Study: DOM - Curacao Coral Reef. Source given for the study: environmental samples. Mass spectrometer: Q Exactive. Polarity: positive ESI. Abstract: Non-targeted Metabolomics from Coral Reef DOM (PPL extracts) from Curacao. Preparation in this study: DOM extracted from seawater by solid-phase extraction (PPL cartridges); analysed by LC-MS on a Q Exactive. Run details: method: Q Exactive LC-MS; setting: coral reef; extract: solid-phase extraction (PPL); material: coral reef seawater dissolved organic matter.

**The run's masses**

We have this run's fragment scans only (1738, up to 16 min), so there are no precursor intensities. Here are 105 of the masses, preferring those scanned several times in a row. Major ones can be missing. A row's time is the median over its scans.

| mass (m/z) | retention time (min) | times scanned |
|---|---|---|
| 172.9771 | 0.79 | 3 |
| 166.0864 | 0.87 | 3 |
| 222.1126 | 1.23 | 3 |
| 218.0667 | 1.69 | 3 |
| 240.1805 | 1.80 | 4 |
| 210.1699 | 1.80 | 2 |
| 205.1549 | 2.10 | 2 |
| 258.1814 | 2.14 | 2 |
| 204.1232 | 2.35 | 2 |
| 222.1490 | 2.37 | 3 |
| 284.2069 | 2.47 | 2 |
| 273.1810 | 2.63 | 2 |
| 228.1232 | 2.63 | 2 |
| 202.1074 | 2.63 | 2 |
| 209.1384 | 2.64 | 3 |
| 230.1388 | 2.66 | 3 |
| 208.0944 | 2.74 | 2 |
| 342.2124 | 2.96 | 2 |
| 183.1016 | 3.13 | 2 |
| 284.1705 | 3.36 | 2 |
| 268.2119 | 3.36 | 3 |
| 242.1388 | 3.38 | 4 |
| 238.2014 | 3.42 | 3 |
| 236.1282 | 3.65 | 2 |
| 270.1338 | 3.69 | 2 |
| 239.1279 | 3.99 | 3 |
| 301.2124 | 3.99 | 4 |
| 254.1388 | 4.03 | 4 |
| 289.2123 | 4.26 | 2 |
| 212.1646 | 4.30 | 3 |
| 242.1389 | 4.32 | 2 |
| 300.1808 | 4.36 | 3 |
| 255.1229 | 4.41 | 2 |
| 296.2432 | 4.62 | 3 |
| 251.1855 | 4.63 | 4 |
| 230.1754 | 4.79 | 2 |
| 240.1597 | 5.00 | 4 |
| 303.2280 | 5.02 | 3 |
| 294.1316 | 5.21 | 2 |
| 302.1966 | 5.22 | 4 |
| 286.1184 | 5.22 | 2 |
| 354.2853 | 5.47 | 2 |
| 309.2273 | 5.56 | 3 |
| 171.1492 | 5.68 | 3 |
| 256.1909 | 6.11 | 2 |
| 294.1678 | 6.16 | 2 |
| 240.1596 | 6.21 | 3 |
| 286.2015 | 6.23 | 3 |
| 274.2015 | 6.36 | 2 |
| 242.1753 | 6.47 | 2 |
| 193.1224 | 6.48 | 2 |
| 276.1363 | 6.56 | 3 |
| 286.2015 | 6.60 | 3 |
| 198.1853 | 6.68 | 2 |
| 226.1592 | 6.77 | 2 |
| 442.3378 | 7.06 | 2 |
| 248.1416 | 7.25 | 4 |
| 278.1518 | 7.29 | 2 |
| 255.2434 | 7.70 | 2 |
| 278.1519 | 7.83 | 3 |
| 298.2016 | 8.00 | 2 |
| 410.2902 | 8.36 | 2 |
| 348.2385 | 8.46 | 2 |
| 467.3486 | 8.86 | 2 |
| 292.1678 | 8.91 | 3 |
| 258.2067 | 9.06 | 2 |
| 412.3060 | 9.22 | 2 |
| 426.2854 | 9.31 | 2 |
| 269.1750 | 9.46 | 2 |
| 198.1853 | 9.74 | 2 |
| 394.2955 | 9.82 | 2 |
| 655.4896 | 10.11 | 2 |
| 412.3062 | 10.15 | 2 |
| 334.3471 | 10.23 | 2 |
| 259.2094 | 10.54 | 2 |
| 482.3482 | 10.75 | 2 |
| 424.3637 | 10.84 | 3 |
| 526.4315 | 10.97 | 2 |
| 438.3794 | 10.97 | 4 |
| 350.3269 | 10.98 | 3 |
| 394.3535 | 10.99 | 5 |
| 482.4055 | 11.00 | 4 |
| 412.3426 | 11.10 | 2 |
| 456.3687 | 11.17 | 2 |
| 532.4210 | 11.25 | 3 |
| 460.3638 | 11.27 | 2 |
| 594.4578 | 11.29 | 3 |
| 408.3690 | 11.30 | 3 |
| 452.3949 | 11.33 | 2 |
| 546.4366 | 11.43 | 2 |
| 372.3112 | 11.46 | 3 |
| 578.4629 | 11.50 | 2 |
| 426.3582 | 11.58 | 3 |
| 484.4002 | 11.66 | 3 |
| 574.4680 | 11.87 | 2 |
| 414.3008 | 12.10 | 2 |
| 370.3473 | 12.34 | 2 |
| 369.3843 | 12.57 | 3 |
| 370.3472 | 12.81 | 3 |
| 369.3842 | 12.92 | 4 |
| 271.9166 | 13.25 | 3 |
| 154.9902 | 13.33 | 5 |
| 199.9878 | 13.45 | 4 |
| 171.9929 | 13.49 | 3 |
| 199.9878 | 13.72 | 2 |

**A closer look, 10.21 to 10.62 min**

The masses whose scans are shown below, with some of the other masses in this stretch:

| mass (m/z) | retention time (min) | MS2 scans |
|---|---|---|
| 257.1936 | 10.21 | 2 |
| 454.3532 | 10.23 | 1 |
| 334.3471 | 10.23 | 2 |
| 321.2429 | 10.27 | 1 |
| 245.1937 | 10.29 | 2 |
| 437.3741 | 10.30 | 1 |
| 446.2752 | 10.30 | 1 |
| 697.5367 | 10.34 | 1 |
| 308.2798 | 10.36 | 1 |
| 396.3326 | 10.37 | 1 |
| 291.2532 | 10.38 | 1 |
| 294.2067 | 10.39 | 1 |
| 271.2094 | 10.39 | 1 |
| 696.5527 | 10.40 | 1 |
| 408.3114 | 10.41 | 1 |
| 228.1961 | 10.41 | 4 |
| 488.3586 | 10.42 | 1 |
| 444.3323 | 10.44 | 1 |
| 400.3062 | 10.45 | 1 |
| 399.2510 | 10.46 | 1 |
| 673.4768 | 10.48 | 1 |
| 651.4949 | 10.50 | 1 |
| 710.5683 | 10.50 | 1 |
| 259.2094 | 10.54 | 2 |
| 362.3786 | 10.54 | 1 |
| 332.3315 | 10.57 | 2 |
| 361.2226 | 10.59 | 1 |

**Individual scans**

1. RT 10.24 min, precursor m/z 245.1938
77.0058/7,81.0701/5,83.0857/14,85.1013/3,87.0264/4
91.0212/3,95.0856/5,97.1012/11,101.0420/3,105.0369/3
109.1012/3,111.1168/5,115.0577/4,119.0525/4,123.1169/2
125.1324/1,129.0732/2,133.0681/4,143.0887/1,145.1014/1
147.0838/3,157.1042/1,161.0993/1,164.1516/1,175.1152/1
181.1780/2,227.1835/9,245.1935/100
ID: Ion C14H29OS+, likely [M+H]+ of C14H28OS; structure open. Confidence 0.90.
Peak formulas, by exact mass: m/z 77.0058 C2H5OS+; m/z 81.0701 C6H9+; m/z 83.0857 C6H11+; m/z 85.1013 C6H13+; m/z 87.0264 C4H7S+; m/z 91.0212 C3H7OS+; m/z 95.0856 C7H11+; m/z 97.1012 C7H13+; m/z 101.0420 C5H9S+; m/z 105.0369 C4H9OS+; m/z 109.1012 C8H13+; m/z 111.1168 C8H15+; m/z 115.0577 C6H11S+; m/z 119.0525 C5H11OS+; m/z 123.1169 C9H15+; m/z 125.1324 C9H17+; m/z 129.0732 C7H13S+; m/z 133.0681 C6H13OS+; m/z 143.0887 C8H15S+; m/z 147.0838 C7H15OS+; m/z 157.1042 C9H17S+; m/z 161.0993 C8H17OS+; m/z 175.1152 C9H19OS+; m/z 227.1835 C14H27S+; m/z 245.1935 C14H29OS+ (precursor)

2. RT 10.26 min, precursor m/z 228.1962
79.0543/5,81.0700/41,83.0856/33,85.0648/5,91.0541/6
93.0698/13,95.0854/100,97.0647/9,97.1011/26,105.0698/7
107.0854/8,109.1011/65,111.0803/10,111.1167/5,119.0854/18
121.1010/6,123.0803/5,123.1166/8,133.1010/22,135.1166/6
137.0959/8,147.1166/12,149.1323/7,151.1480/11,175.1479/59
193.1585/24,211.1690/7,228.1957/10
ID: The ion is C13H26NO2+. Confidence 1.00. Likely class: Fatty Acyls.
Peak formulas, by exact mass: m/z 79.0543 C6H7+; m/z 81.0700 C6H9+; m/z 83.0856 C6H11+; m/z 85.0648 C5H9O+; m/z 91.0541 C7H7+; m/z 93.0698 C7H9+; m/z 95.0854 C7H11+; m/z 97.0647 C6H9O+; m/z 97.1011 C7H13+; m/z 105.0698 C8H9+; m/z 107.0854 C8H11+; m/z 109.1011 C8H13+; m/z 111.0803 C7H11O+; m/z 111.1167 C8H15+; m/z 119.0854 C9H11+; m/z 123.0803 C8H11O+; m/z 123.1166 C9H15+; m/z 133.1010 C10H13+; m/z 135.1166 C10H15+; m/z 147.1166 C11H15+; m/z 149.1323 C11H17+; m/z 151.1480 C11H19+; m/z 175.1479 C13H19+; m/z 193.1585 C13H21O+; m/z 211.1690 C13H23O2+; m/z 228.1957 C13H26NO2+ (precursor)

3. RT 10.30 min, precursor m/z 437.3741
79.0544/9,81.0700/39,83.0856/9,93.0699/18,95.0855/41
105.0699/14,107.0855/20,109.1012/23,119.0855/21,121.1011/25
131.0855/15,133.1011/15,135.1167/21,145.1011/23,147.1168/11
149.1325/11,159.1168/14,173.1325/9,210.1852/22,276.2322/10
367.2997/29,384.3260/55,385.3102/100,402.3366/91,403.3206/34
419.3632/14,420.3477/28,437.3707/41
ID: Best ion formula, uncertain: C26H49N2O3+. This scan alone may not settle the call. Confidence 0.89.
Peak formulas, by exact mass: m/z 79.0544 C6H7+; m/z 81.0700 C6H9+; m/z 83.0856 C6H11+; m/z 93.0699 C7H9+; m/z 95.0855 C7H11+; m/z 105.0699 C8H9+; m/z 107.0855 C8H11+; m/z 109.1012 C8H13+; m/z 119.0855 C9H11+; m/z 131.0855 C10H11+; m/z 133.1011 C10H13+; m/z 135.1167 C10H15+; m/z 145.1011 C11H13+; m/z 147.1168 C11H15+; m/z 149.1325 C11H17+; m/z 159.1168 C12H15+; m/z 173.1325 C13H17+; m/z 210.1852 C13H24NO+; m/z 276.2322 C18H30NO+; m/z 384.3260 C26H42NO+; m/z 402.3366 C26H44NO2+; m/z 419.3632 C26H47N2O2+; m/z 420.3477 C26H46NO3+; m/z 437.3707 C26H49N2O3+ (precursor)

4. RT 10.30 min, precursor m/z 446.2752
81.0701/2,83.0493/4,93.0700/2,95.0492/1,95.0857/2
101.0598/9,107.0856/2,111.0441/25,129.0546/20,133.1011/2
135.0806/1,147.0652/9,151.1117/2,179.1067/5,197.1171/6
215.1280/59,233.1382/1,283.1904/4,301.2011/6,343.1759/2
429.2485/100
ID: The ion is C22H40NO8+. Confidence 1.00.
Peak formulas, by exact mass: m/z 83.0493 C5H7O+; m/z 101.0598 C5H9O2+; m/z 111.0441 C6H7O2+; m/z 129.0546 C6H9O3+; m/z 147.0652 C6H11O4+; m/z 179.1067 C11H15O2+; m/z 197.1171 C11H17O3+; m/z 215.1280 C11H19O4+; m/z 283.1904 C16H27O4+; m/z 301.2011 C16H29O5+; m/z 429.2485 C22H37O8+

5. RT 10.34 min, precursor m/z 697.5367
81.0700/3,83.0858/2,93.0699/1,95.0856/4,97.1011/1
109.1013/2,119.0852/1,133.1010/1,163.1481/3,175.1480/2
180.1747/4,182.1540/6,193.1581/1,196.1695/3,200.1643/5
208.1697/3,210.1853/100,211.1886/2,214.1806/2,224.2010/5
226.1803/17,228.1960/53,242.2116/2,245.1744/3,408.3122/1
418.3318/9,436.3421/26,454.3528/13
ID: Candidate ion formulas, none certain: C39H73N2O8+ 0.74. Assuming C39H73N2O8+: assigned ions: 454.3528 C26H48NO5+, 436.3421 C26H46NO4+, 418.3318 C26H44NO3+, 228.1960 C13H26NO2+, 226.1803 C13H24NO2+, 224.2010 C14H26NO+, 210.1853 C13H24NO+, 200.1643 C11H22NO2+, 182.1540 C11H20NO+.

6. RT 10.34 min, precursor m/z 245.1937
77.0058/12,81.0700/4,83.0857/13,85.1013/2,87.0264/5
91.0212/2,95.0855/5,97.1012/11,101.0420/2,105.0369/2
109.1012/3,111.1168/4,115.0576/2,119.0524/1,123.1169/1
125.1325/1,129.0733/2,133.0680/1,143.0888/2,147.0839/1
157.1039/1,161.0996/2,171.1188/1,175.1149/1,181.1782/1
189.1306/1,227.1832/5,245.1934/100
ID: Ion C14H29OS+, likely [M+H]+ of C14H28OS; structure open. Confidence 0.90.
Peak formulas, by exact mass: m/z 77.0058 C2H5OS+; m/z 81.0700 C6H9+; m/z 83.0857 C6H11+; m/z 85.1013 C6H13+; m/z 87.0264 C4H7S+; m/z 91.0212 C3H7OS+; m/z 95.0855 C7H11+; m/z 97.1012 C7H13+; m/z 101.0420 C5H9S+; m/z 105.0369 C4H9OS+; m/z 109.1012 C8H13+; m/z 111.1168 C8H15+; m/z 115.0576 C6H11S+; m/z 119.0524 C5H11OS+; m/z 123.1169 C9H15+; m/z 125.1325 C9H17+; m/z 129.0733 C7H13S+; m/z 133.0680 C6H13OS+; m/z 143.0888 C8H15S+; m/z 147.0839 C7H15OS+; m/z 157.1039 C9H17S+; m/z 161.0996 C8H17OS+; m/z 175.1149 C9H19OS+; m/z 189.1306 C10H21OS+; m/z 227.1832 C14H27S+; m/z 245.1934 C14H29OS+ (precursor)

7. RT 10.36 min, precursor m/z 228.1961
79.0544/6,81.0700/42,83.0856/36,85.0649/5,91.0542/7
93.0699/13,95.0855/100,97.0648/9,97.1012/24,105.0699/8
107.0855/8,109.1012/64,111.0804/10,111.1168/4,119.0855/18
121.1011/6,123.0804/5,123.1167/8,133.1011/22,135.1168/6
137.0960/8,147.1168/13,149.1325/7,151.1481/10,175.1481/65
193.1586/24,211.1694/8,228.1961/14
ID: The ion is C13H26NO2+. Confidence 1.00. Likely class: Fatty Acyls.
Peak formulas, by exact mass: m/z 79.0544 C6H7+; m/z 81.0700 C6H9+; m/z 83.0856 C6H11+; m/z 85.0649 C5H9O+; m/z 91.0542 C7H7+; m/z 93.0699 C7H9+; m/z 95.0855 C7H11+; m/z 97.0648 C6H9O+; m/z 97.1012 C7H13+; m/z 105.0699 C8H9+; m/z 107.0855 C8H11+; m/z 109.1012 C8H13+; m/z 111.0804 C7H11O+; m/z 111.1168 C8H15+; m/z 119.0855 C9H11+; m/z 123.0804 C8H11O+; m/z 123.1167 C9H15+; m/z 133.1011 C10H13+; m/z 135.1168 C10H15+; m/z 147.1168 C11H15+; m/z 149.1325 C11H17+; m/z 151.1481 C11H19+; m/z 175.1481 C13H19+; m/z 193.1586 C13H21O+; m/z 211.1694 C13H23O2+; m/z 228.1961 C13H26NO2+ (precursor)

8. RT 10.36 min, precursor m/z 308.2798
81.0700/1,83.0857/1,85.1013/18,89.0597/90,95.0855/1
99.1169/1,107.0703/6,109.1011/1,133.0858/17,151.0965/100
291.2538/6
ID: [M+NH4]+ of C16H34O4; a weak lead is 2-[2-(2-decoxyethoxy)ethoxy]ethanol, CCCCCCCCCCOCCOCCOCCO or something close to it. Confidence 0.56.
Peak formulas, by exact mass: m/z 85.1013 C6H13+; m/z 107.0703 C4H11O3+; m/z 151.0965 C6H15O4+; m/z 291.2538 C16H35O4+

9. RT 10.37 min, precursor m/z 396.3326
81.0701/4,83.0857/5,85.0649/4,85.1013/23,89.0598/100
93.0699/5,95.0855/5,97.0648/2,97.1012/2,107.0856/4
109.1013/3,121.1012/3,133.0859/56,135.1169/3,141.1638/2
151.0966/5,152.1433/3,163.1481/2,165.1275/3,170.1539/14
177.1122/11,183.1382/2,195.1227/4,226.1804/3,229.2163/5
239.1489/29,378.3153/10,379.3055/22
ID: Ion C20H46NO6+, likely [M+NH4]+ of C20H42O6; structure open. Confidence 0.94.
Structure candidates for C20H42O6 [M+NH4]+, most likely first: 2-[2-[2-[2-(2-decoxyethoxy)ethoxy]ethoxy]ethoxy]ethanol, CCCCCCCCCCOCCOCCOCCOCCOCCO 0.52; CCCCC(C)CCCCOCCOCCOCCOCCOCCO 0.06; CCCCCCC(C)CCOCCOCCOCCOCCOCCO 0.05; CC(C)CCCCCCCOCCOCCOCCOCCOCCO 0.04; CCCCCC(C)CCCOCCOCCOCCOCCOCCO 0.04; something else 0.29
Peak formulas, by exact mass: m/z 81.0701 C6H9+; m/z 83.0857 C6H11+; m/z 85.1013 C6H13+; m/z 89.0598 C4H9O2+; m/z 93.0699 C7H9+; m/z 95.0855 C7H11+; m/z 133.0859 C6H13O3+; m/z 151.0966 C6H15O4+; m/z 170.1539 C10H20NO+; m/z 177.1122 C8H17O4+; m/z 195.1227 C8H19O5+; m/z 239.1489 C10H23O6+; m/z 379.3055 C20H43O6+

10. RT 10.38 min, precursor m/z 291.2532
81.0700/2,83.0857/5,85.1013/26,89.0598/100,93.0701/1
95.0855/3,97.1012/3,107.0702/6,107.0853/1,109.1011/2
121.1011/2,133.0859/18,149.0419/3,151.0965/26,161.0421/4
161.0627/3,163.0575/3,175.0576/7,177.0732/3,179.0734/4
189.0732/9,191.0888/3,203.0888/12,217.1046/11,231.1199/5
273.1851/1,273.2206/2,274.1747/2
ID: Comes out with scan 8, and together they fit one molecule, C16H34O4, as [M+NH4]+ there and [M+H]+ here. [M+H]+ of C16H34O4; a weak lead is 2-[2-(2-decoxyethoxy)ethoxy]ethanol, CCCCCCCCCCOCCOCCOCCO or something close to it. Confidence 0.55.
Peak formulas, by exact mass: m/z 83.0857 C6H11+; m/z 85.1013 C6H13+; m/z 107.0702 C4H11O3+; m/z 151.0965 C6H15O4+

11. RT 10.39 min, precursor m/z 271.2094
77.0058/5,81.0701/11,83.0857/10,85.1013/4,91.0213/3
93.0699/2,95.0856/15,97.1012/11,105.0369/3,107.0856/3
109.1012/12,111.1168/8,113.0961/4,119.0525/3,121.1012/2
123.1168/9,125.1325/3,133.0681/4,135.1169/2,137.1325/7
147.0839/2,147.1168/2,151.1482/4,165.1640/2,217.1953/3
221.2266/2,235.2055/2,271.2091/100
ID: Ion C16H31OS+, likely [M+H]+ of C16H30OS; structure open. Confidence 0.87.
Peak formulas, by exact mass: m/z 77.0058 C2H5OS+; m/z 81.0701 C6H9+; m/z 83.0857 C6H11+; m/z 85.1013 C6H13+; m/z 91.0213 C3H7OS+; m/z 93.0699 C7H9+; m/z 95.0856 C7H11+; m/z 97.1012 C7H13+; m/z 105.0369 C4H9OS+; m/z 107.0856 C8H11+; m/z 109.1012 C8H13+; m/z 111.1168 C8H15+; m/z 113.0961 C7H13O+; m/z 119.0525 C5H11OS+; m/z 123.1168 C9H15+; m/z 125.1325 C9H17+; m/z 133.0681 C6H13OS+; m/z 135.1169 C10H15+; m/z 137.1325 C10H17+; m/z 147.0839 C7H15OS+; m/z 147.1168 C11H15+; m/z 151.1482 C11H19+; m/z 165.1640 C12H21+; m/z 217.1953 C16H25+; m/z 221.2266 C16H29+; m/z 235.2055 C16H27O+; m/z 271.2091 C16H31OS+ (precursor)

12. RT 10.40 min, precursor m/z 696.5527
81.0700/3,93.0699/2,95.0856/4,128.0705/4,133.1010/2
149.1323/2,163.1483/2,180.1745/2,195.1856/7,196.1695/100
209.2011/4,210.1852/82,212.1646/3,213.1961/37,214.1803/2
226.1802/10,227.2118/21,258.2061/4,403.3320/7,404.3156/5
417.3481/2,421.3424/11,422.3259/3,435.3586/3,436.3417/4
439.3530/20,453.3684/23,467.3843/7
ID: Candidate ion formulas, none certain: C39H74N3O7+ 0.10.

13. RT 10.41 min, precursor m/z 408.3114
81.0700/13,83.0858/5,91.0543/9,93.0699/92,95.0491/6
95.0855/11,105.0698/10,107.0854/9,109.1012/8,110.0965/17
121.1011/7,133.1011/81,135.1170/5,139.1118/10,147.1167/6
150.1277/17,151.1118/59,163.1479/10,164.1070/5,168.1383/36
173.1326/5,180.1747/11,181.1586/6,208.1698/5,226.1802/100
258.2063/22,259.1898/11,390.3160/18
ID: The ion is C24H42NO4+. Confidence 0.95.
Peak formulas, by exact mass: m/z 81.0700 C6H9+; m/z 83.0858 C6H11+; m/z 91.0543 C7H7+; m/z 93.0699 C7H9+; m/z 95.0491 C6H7O+; m/z 95.0855 C7H11+; m/z 105.0698 C8H9+; m/z 107.0854 C8H11+; m/z 109.1012 C8H13+; m/z 110.0965 C7H12N+; m/z 133.1011 C10H13+; m/z 135.1170 C10H15+; m/z 139.1118 C9H15O+; m/z 147.1167 C11H15+; m/z 150.1277 C10H16N+; m/z 151.1118 C10H15O+; m/z 163.1479 C12H19+; m/z 164.1070 C10H14NO+; m/z 168.1383 C10H18NO+; m/z 173.1326 C13H17+; m/z 180.1747 C12H22N+; m/z 181.1586 C12H21O+; m/z 208.1698 C13H22NO+; m/z 226.1802 C13H24NO2+; m/z 258.2063 C14H28NO3+; m/z 259.1898 C14H27O4+

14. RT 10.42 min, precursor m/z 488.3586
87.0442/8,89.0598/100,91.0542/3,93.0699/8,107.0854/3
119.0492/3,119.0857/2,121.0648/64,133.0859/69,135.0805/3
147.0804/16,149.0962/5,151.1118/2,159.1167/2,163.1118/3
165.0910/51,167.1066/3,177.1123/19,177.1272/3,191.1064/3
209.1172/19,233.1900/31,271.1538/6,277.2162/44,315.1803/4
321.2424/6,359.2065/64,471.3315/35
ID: Likely CC(C)(C)CC(C)(C)c1ccc(OCCOCCOCCOCCOCCOCCO)cc1 (C26H46O7, [M+NH4]+). Confidence 0.78.
Structure candidates for C26H46O7 [M+NH4]+, most likely first: CC(C)(C)CC(C)(C)c1ccc(OCCOCCOCCOCCOCCOCCO)cc1 0.78; something else 0.22
Peak formulas, by exact mass: m/z 87.0442 C4H7O2+; m/z 93.0699 C7H9+; m/z 121.0648 C8H9O+; m/z 147.0804 C10H11O+; m/z 149.0962 C10H13O+; m/z 165.0910 C10H13O2+; m/z 209.1172 C12H17O3+; m/z 233.1900 C16H25O+; m/z 271.1538 C14H23O5+; m/z 315.1803 C16H27O6+; m/z 359.2065 C18H31O7+; m/z 471.3315 C26H47O7+

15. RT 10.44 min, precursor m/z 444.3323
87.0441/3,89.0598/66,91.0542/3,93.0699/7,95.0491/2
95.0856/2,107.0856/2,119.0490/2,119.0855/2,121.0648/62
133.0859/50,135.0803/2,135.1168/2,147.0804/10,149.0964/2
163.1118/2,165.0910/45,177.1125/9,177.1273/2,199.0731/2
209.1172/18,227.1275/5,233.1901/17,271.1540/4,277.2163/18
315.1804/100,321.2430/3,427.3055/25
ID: Likely CC(C)(C)CC(C)(C)c1ccc(OCCOCCOCCOCCOCCO)cc1 (C24H42O6, [M+NH4]+). Confidence 0.76. Likely class: Benzene and substituted derivatives.
Structure candidates for C24H42O6 [M+NH4]+, most likely first: CC(C)(C)CC(C)(C)c1ccc(OCCOCCOCCOCCOCCO)cc1 0.76; something else 0.24
Peak formulas, by exact mass: m/z 93.0699 C7H9+; m/z 121.0648 C8H9O+; m/z 147.0804 C10H11O+; m/z 165.0910 C10H13O2+; m/z 209.1172 C12H17O3+; m/z 227.1275 C12H19O4+; m/z 233.1901 C16H25O+; m/z 315.1804 C16H27O6+; m/z 427.3055 C24H43O6+

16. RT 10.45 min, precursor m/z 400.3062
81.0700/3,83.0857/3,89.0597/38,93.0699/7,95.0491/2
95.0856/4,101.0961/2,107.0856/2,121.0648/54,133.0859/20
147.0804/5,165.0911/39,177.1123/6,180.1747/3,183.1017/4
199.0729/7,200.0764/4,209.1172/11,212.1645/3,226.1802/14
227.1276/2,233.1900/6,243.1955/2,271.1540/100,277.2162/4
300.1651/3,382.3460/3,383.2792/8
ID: The ion is C22H42NO5+. Confidence 1.00.
Peak formulas, by exact mass: m/z 93.0699 C7H9+; m/z 121.0648 C8H9O+; m/z 147.0804 C10H11O+; m/z 165.0911 C10H13O2+; m/z 209.1172 C12H17O3+; m/z 226.1802 C13H24NO2+; m/z 271.1540 C14H23O5+; m/z 383.2792 C22H39O5+

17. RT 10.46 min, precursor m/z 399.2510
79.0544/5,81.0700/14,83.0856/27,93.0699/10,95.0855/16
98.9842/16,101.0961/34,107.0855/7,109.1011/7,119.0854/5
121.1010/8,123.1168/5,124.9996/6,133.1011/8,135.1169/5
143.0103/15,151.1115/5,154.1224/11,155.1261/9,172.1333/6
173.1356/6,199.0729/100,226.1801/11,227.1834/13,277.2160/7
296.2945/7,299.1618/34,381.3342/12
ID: Likely Tri(butoxyethyl)phosphate, CCCCOCCOP(=O)(OCCOCCCC)OCCOCCCC (C18H39O7P, [M+H]+). Confidence 0.86.
Structure candidates for C18H39O7P [M+H]+, most likely first: Tri(butoxyethyl)phosphate, CCCCOCCOP(=O)(OCCOCCCC)OCCOCCCC 0.86; something else 0.14
Peak formulas, by exact mass: m/z 79.0544 C6H7+; m/z 81.0700 C6H9+; m/z 83.0856 C6H11+; m/z 93.0699 C7H9+; m/z 95.0855 C7H11+; m/z 98.9842 H4O4P+; m/z 101.0961 C6H13O+; m/z 107.0855 C8H11+; m/z 109.1011 C8H13+; m/z 119.0854 C9H11+; m/z 123.1168 C9H15+; m/z 124.9996 C2H6O4P+; m/z 133.1011 C10H13+; m/z 135.1169 C10H15+; m/z 143.0103 C2H8O5P+; m/z 151.1115 C10H15O+; m/z 199.0729 C6H16O5P+; m/z 299.1618 C12H28O6P+

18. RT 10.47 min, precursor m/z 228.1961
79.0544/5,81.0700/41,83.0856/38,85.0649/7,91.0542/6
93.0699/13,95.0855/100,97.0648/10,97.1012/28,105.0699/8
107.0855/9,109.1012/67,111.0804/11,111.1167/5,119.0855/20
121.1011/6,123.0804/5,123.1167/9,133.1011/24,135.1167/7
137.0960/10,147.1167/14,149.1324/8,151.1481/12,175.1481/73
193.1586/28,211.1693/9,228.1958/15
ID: The ion is C13H26NO2+. Confidence 1.00.
Peak formulas, by exact mass: m/z 79.0544 C6H7+; m/z 81.0700 C6H9+; m/z 83.0856 C6H11+; m/z 85.0649 C5H9O+; m/z 91.0542 C7H7+; m/z 93.0699 C7H9+; m/z 95.0855 C7H11+; m/z 97.0648 C6H9O+; m/z 97.1012 C7H13+; m/z 105.0699 C8H9+; m/z 107.0855 C8H11+; m/z 109.1012 C8H13+; m/z 111.0804 C7H11O+; m/z 111.1167 C8H15+; m/z 119.0855 C9H11+; m/z 123.0804 C8H11O+; m/z 123.1167 C9H15+; m/z 133.1011 C10H13+; m/z 135.1167 C10H15+; m/z 147.1167 C11H15+; m/z 149.1324 C11H17+; m/z 151.1481 C11H19+; m/z 175.1481 C13H19+; m/z 193.1586 C13H21O+; m/z 211.1693 C13H23O2+; m/z 228.1958 C13H26NO2+ (precursor)

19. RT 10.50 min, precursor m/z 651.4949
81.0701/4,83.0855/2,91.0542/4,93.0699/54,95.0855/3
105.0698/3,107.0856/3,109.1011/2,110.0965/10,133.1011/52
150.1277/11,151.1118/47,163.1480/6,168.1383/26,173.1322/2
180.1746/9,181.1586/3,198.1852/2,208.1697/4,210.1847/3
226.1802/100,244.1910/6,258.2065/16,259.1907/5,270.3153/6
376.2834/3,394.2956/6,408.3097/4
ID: Candidate ion formulas, none certain: C37H67N2O7+ 0.71. Assuming C37H67N2O7+: fragment formulas: 394.2956 C23H40NO4+, 270.3153 C18H40N+, 259.1907 C14H27O4+, 258.2065 C14H28NO3+, 244.1910 C13H26NO3+, 226.1802 C13H24NO2+, 208.1697 C13H22NO+, 180.1746 C12H22N+, 168.1383 C10H18NO+, 163.1480 C12H19+, 151.1118 C10H15O+, 150.1277 C10H16N+, 133.1011 C10H13+, 110.0965 C7H12N+, 93.0699 C7H9+, 81.0701 C6H9+.

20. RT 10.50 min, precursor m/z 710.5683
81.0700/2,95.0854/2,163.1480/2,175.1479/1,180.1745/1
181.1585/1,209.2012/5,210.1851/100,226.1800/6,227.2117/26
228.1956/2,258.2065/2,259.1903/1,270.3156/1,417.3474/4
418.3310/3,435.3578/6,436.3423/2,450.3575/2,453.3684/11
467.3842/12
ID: Candidate ion formulas, none certain: C40H76N3O7+ 0.10.

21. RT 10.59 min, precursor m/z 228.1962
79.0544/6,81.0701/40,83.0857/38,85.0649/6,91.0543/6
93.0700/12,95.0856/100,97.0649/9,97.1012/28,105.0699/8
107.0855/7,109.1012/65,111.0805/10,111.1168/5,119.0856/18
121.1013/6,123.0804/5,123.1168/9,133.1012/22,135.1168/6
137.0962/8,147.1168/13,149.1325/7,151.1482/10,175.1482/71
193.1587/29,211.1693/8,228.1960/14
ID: The ion is C13H26NO2+. Confidence 1.00.
Peak formulas, by exact mass: m/z 79.0544 C6H7+; m/z 81.0701 C6H9+; m/z 83.0857 C6H11+; m/z 85.0649 C5H9O+; m/z 91.0543 C7H7+; m/z 93.0700 C7H9+; m/z 95.0856 C7H11+; m/z 97.0649 C6H9O+; m/z 97.1012 C7H13+; m/z 105.0699 C8H9+; m/z 107.0855 C8H11+; m/z 109.1012 C8H13+; m/z 111.0805 C7H11O+; m/z 111.1168 C8H15+; m/z 119.0856 C9H11+; m/z 123.0804 C8H11O+; m/z 123.1168 C9H15+; m/z 133.1012 C10H13+; m/z 135.1168 C10H15+; m/z 147.1168 C11H15+; m/z 149.1325 C11H17+; m/z 151.1482 C11H19+; m/z 175.1482 C13H19+; m/z 193.1587 C13H21O+; m/z 211.1693 C13H23O2+; m/z 228.1960 C13H26NO2+ (precursor)

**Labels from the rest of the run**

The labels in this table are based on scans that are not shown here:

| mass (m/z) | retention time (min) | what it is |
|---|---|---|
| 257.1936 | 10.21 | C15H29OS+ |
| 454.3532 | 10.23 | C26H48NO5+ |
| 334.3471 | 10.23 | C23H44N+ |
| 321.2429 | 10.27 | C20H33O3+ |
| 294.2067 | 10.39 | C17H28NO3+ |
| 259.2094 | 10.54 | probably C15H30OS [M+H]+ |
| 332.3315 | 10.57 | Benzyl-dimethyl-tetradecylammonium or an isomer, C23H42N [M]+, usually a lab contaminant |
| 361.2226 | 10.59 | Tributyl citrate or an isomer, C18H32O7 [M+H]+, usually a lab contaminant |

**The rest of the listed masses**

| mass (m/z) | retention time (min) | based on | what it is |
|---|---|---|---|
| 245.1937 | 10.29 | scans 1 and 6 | probably C14H28OS [M+H]+ |
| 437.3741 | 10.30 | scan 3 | tentatively C26H49N2O3+ |
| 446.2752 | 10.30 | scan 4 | C22H40NO8+ |
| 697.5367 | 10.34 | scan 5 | unknown |
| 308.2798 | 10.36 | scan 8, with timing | probably [M+NH4]+ of the molecule that gives 291.2532 (tentatively 2-[2-(2-decoxyethoxy)ethoxy]ethanol or an isomer), usually a lab contaminant |
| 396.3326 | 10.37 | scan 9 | probably C20H42O6 [M+NH4]+ |
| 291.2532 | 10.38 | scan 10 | tentatively 2-[2-(2-decoxyethoxy)ethoxy]ethanol or an isomer, C16H34O4 [M+H]+, usually a lab contaminant |
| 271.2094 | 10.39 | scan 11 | probably C16H30OS [M+H]+ |
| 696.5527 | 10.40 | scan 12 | unknown |
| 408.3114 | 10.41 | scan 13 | C24H42NO4+ |
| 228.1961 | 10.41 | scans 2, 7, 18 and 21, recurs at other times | C13H26NO2+ (perhaps background, or a peak's tail) |
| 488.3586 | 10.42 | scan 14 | likely CC(C)(C)CC(C)(C)c1ccc(OCCOCCOCCOCCOCCOCCO)cc1, C26H46O7 [M+NH4]+, usually a lab contaminant |
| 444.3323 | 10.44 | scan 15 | likely CC(C)(C)CC(C)(C)c1ccc(OCCOCCOCCOCCOCCO)cc1, C24H42O6 [M+NH4]+, usually a lab contaminant |
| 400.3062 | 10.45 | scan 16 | C22H42NO5+ |
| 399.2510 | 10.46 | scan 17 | likely Tri(butoxyethyl)phosphate, C18H39O7P [M+H]+, usually a lab contaminant |
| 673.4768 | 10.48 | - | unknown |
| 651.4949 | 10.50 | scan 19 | unknown |
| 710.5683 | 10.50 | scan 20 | unknown |
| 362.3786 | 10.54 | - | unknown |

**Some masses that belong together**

- At 10.38 min, 2 masses probably come from one molecule, tentatively 2-[2-(2-decoxyethoxy)ethoxy]ethanol or an isomer (C16H34O4), usually a lab contaminant: 291.2532 [M+H]+ and 308.2798 [M+NH4]+.